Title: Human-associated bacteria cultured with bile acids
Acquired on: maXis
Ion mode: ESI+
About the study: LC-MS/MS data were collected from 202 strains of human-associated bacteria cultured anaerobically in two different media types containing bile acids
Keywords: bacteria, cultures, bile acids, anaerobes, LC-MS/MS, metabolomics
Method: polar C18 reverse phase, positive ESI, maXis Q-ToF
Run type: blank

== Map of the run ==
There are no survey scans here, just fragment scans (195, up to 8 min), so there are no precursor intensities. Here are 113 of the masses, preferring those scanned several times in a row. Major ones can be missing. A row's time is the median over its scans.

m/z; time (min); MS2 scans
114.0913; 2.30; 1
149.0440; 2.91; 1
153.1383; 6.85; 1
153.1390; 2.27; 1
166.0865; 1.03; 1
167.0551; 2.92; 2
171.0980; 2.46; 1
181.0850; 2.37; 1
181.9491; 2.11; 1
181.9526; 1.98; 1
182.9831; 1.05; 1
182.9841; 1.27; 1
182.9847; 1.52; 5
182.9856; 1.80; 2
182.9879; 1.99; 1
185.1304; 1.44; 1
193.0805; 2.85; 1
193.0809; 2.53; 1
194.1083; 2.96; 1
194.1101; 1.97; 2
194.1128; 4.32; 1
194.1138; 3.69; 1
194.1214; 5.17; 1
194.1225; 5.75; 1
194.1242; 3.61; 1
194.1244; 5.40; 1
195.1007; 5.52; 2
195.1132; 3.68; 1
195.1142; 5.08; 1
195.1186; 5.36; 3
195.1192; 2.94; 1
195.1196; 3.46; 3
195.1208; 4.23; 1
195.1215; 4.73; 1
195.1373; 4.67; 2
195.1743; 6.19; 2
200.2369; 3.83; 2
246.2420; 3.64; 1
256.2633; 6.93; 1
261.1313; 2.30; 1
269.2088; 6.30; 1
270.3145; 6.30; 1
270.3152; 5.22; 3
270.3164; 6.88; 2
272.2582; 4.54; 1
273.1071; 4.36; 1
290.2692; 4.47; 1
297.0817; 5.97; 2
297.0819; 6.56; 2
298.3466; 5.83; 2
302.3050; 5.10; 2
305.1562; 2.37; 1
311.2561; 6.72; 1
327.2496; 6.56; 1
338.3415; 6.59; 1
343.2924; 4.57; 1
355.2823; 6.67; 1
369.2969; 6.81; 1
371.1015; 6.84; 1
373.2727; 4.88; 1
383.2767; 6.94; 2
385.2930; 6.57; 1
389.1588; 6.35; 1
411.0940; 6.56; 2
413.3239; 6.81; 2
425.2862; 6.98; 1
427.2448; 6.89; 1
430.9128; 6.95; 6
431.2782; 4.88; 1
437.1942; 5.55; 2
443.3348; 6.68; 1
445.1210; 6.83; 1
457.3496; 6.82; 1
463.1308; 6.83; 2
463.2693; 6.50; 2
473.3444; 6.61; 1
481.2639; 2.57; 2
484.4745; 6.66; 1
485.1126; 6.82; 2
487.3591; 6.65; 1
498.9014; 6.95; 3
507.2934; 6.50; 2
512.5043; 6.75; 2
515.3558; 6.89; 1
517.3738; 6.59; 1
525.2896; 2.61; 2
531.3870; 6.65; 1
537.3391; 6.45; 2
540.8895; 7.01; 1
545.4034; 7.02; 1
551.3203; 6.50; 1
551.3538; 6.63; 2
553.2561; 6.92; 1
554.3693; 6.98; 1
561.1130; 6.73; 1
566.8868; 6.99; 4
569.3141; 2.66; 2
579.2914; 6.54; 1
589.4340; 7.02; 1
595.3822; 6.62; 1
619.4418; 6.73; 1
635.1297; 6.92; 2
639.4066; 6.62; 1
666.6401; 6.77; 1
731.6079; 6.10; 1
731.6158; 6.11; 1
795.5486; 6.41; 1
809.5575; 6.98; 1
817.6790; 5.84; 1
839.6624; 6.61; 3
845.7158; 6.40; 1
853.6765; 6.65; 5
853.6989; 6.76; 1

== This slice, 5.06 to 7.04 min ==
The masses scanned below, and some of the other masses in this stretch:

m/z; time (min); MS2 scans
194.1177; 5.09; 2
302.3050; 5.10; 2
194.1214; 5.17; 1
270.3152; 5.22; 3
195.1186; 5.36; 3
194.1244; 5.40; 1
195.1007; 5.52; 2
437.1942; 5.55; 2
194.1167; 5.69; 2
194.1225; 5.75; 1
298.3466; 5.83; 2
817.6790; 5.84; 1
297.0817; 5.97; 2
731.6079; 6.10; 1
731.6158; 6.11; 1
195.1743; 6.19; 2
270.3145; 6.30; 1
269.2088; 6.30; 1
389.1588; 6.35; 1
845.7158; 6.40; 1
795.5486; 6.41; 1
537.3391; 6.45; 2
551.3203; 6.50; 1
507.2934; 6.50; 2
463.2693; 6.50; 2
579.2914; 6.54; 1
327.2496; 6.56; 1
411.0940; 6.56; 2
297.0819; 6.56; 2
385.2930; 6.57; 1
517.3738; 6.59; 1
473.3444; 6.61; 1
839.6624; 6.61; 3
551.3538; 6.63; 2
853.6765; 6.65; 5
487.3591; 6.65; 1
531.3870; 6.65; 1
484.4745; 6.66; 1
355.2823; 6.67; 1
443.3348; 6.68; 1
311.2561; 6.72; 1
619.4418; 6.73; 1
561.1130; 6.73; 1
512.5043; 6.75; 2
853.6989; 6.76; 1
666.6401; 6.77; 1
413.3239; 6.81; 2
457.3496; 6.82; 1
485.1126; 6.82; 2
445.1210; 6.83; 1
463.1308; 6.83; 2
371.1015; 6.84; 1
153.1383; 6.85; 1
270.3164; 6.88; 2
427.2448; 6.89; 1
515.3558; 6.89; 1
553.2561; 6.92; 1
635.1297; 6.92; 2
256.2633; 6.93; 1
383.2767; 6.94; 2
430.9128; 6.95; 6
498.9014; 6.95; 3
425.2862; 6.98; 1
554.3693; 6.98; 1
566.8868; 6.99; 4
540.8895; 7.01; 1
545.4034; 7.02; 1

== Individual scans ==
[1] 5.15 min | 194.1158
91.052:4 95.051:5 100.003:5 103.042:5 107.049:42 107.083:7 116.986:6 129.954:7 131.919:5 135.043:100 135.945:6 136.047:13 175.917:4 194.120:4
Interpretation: Precursor loses C3H9N to 135.043. No confident formula. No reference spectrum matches.

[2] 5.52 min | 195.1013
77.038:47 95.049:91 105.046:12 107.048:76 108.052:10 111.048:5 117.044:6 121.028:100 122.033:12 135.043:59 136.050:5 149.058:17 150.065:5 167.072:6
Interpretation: Ion C11H15O3+, likely [M+H]+ of C11H14O3; structure open. A better scan would help confirm this.
Annotated peaks: m/z 77.038 C6H5+ (loss of C5H10O3); m/z 95.049 C6H7O+ (loss of C5H8O2); m/z 121.028 C7H5O2+ (loss of C4H10O)
Chance of each structure for C11H14O3 [M+H]+: Butyl paraben, CCCCOC(=O)c1ccc(O)cc1 (0.15); Isobutyl 4-hydroxybenzoate, CC(C)COC(=O)c1ccc(O)cc1 (0.05); none of these (0.80)

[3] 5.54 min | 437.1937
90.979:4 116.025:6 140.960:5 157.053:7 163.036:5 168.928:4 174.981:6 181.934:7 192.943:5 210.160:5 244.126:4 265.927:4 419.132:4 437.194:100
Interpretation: Ion formula probably C24H30NaO6+. A better scan would help confirm this.

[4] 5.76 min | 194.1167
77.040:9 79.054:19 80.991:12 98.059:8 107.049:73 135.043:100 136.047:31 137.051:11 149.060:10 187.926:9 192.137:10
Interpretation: Composition C11H16NO2+; not identified further. A better scan would help confirm this.

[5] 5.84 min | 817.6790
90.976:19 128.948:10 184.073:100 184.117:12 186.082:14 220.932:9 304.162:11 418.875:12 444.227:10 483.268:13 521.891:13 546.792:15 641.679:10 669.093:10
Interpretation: Probably PC O-38:2, C46H90NO7P, as [M+NH4]+.

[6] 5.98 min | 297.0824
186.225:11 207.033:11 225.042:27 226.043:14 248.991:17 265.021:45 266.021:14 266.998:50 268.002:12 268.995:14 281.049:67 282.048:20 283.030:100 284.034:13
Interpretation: Reads as siloxane background ion. A better scan would help confirm this.

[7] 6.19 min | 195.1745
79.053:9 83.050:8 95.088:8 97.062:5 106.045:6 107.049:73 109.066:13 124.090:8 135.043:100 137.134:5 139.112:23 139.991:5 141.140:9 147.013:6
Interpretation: Ion formula probably C13H23O+.

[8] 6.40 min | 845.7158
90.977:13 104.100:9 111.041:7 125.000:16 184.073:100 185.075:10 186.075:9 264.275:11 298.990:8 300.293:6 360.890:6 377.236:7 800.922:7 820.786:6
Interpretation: Ion formula probably C48H98N2O7P+. A better scan would help confirm this.
Annotated peaks: m/z 125.000 C2H6O4P+; m/z 184.073 C5H15NO4P+

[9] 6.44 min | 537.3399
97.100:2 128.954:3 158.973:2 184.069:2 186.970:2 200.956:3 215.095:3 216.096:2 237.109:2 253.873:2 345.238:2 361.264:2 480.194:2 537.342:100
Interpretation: Ion formula probably C28H50NaO8+. A better scan would help confirm this.

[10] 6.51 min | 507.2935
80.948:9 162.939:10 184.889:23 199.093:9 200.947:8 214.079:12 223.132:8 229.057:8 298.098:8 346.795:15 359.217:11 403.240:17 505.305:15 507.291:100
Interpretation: Ion formula probably C26H44NaO8+. A better scan would help confirm this.

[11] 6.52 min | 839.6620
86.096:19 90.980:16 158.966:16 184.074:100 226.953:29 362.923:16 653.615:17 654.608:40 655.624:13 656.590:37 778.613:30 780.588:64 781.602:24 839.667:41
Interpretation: Ion formula probably C48H92N2O7P+. A better scan would help confirm this.
Annotated peaks: m/z 86.096 C5H12N+; m/z 778.613 C46H85NO6P+ (loss of C2H7NO); m/z 780.588 C45H83NO7P+ (loss of C3H9N); m/z 781.602 C45H84NO7P+•; m/z 839.667 precursor

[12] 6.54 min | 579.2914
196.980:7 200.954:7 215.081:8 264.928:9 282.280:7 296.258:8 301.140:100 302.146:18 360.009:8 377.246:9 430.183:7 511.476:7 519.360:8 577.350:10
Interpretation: Ion formula probably C32H44NaO8+. A better scan would help confirm this.
Annotated peaks: m/z 301.140 C16H22NaO4+

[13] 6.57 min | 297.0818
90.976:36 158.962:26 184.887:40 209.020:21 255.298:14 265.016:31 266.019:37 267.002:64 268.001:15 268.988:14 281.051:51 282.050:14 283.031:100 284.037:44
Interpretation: Reads as siloxane background ion. A better scan would help confirm this.

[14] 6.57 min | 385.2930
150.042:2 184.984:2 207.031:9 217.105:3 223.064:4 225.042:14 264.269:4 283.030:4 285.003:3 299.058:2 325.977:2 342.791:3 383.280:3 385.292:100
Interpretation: Reads as siloxane background ion. A better scan would help confirm this.

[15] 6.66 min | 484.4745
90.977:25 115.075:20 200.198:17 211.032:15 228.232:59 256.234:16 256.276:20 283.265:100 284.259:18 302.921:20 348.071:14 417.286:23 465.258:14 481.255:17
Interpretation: Composition C30H62NO3+; not identified further. A better scan would help confirm this.
Annotated peaks: m/z 115.075 C6H11O2+; m/z 228.232 C14H30NO+; m/z 283.265 C18H35O2+; m/z 284.259 C17H34NO2+

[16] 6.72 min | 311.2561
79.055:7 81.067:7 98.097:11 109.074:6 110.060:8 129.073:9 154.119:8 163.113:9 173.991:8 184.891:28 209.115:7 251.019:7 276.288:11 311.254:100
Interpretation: Low-mass fragments fit 110.060 C6H8NO+, 98.097 C6H12N+, 79.055 C6H7+. No confident formula. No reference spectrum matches.

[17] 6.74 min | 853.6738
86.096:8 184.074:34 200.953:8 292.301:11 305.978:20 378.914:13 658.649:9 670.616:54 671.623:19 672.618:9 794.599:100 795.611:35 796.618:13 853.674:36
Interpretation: Probably SM 42:1;O3, C47H95N2O7P, as [M+Na]+. A better scan would help confirm this.
Annotated peaks: m/z 86.096 C5H12N+; m/z 292.301 C20H38N+; m/z 670.616 C44H80NO3+; m/z 794.599 C44H86NNaO7P+ (loss of C3H9N); m/z 796.618 C44H88NNaO7P+ (loss of C3H7N); m/z 853.674 precursor

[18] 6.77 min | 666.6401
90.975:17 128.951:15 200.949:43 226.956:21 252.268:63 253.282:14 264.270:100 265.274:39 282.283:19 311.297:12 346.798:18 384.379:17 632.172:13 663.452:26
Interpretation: Probably Cer 42:1;O3, C42H83NO4, as [M+H]+. Some main peaks are unassigned, so the spectrum may be mixed.

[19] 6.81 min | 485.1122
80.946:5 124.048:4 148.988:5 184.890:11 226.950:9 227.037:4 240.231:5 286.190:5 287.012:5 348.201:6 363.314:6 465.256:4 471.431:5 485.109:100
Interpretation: Composition C23H21F3N2NaO3S+; not identified further. Another ion of the same compound would help confirm this.

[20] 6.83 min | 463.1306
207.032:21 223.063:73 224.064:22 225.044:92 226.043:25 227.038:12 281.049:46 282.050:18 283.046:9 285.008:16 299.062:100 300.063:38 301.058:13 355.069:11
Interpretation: No confident formula. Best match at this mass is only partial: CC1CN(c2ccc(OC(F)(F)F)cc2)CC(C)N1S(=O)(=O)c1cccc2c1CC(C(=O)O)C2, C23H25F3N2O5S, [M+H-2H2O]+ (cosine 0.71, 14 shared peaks).

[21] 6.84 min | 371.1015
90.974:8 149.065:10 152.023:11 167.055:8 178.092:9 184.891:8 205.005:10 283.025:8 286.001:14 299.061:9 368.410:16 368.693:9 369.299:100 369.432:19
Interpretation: Reads as siloxane background ion. A better scan would help confirm this.

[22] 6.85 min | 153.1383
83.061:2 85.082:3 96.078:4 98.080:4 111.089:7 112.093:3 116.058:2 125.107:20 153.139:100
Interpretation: Composition C9H17N2+; not identified further. Likely class: Azepanes. A better scan would help confirm this.
Annotated peaks: m/z 83.061 C4H7N2+ (loss of C5H10); m/z 125.107 C7H13N2+ (loss of C2H4); m/z 153.139 precursor

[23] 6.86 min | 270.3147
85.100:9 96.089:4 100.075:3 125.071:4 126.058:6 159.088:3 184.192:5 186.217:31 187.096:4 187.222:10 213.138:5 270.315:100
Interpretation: Ion formula probably C18H40N+.

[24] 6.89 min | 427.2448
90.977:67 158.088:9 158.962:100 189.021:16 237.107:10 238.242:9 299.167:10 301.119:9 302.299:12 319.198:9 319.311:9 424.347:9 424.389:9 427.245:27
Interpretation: Ion formula probably C24H36NaO5+. A better scan would help confirm this. Some main peaks are unassigned, so the spectrum may be mixed.

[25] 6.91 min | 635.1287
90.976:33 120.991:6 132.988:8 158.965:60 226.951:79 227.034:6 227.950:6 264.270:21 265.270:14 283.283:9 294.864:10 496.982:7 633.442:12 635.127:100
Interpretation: Reads as inorganic or metal-containing ion. A better scan would help confirm this.

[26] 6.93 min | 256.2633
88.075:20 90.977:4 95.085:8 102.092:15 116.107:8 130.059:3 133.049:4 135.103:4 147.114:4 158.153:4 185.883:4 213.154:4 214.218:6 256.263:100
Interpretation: Ion C16H34NO+, likely [M+H]+ of C16H33NO; structure open.

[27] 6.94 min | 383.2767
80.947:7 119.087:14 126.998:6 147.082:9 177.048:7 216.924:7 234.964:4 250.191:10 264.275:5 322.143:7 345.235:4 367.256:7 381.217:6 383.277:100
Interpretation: Ion formula probably C22H39O5+. A better scan would help confirm this.

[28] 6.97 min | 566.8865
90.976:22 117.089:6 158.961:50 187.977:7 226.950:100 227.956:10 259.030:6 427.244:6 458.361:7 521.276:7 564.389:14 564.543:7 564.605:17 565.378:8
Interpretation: Reads as salt cluster ion. A better scan would help confirm this.

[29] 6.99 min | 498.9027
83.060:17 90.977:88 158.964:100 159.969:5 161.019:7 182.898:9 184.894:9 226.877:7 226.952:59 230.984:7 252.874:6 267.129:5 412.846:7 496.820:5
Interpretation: Reads as salt cluster ion.

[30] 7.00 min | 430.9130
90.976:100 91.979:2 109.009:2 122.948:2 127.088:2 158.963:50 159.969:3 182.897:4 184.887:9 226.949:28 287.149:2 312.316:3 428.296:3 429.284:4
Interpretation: Reads as salt cluster ion.

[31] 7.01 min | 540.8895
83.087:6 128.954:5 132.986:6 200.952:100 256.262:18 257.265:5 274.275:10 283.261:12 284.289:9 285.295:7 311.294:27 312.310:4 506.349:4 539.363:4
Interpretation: Reads as inorganic or metal-containing ion. A better scan would help confirm this.

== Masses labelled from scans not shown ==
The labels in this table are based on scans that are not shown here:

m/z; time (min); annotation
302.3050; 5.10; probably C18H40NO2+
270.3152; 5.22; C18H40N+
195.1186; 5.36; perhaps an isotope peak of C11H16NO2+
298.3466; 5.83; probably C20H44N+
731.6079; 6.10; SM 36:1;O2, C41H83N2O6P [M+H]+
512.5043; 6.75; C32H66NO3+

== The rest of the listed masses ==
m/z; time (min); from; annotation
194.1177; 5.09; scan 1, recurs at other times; not assigned (perhaps background, or a peak's tail)
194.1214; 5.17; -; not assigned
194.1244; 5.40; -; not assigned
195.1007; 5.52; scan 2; probably C11H14O3 [M+H]+
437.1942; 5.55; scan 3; tentatively C24H30NaO6+
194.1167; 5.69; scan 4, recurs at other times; probably C11H16NO2+ (perhaps background, or a peak's tail)
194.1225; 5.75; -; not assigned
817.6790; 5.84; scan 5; likely PC O-38:2, C46H90NO7P [M+NH4]+
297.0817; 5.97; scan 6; probably a siloxane background ion
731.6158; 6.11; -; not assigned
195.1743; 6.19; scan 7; tentatively C13H23O+
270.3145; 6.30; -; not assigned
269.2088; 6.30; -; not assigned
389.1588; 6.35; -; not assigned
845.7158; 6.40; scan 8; tentatively C48H98N2O7P+
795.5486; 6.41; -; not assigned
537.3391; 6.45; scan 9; tentatively C28H50NaO8+
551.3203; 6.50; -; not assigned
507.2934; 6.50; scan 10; tentatively C26H44NaO8+
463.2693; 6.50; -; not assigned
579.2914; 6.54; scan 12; tentatively C32H44NaO8+
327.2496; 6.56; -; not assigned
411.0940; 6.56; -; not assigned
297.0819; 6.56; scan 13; probably a siloxane background ion
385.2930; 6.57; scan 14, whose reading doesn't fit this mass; not assigned
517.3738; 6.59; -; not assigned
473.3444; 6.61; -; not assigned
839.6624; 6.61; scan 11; tentatively C48H92N2O7P+
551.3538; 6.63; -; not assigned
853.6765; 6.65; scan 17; likely SM 42:1;O3, C47H95N2O7P [M+Na]+
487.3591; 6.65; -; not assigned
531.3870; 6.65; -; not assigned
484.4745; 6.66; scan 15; probably C30H62NO3+
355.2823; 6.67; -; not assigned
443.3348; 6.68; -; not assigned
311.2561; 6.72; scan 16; not assigned
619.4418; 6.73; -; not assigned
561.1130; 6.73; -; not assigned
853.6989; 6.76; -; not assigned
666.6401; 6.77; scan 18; likely Cer 42:1;O3, C42H83NO4 [M+H]+ (the spectrum may be mixed)
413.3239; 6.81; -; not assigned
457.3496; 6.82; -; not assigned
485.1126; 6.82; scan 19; probably C23H21F3N2NaO3S+
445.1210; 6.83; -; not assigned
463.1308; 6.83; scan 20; not assigned
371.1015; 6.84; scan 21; probably a siloxane background ion
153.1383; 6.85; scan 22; probably C9H17N2+
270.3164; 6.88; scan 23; tentatively C18H40N+
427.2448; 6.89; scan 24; tentatively C24H36NaO5+ (the spectrum may be mixed)
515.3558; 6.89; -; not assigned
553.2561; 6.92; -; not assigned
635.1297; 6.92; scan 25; probably an inorganic or metal-containing ion
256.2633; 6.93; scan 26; probably C16H33NO [M+H]+
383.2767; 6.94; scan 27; tentatively C22H39O5+
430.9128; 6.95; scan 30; probably a salt cluster ion
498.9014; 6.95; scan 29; probably a salt cluster ion
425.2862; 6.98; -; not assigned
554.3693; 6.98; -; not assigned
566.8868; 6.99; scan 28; probably a salt cluster ion
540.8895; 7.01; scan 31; probably an inorganic or metal-containing ion
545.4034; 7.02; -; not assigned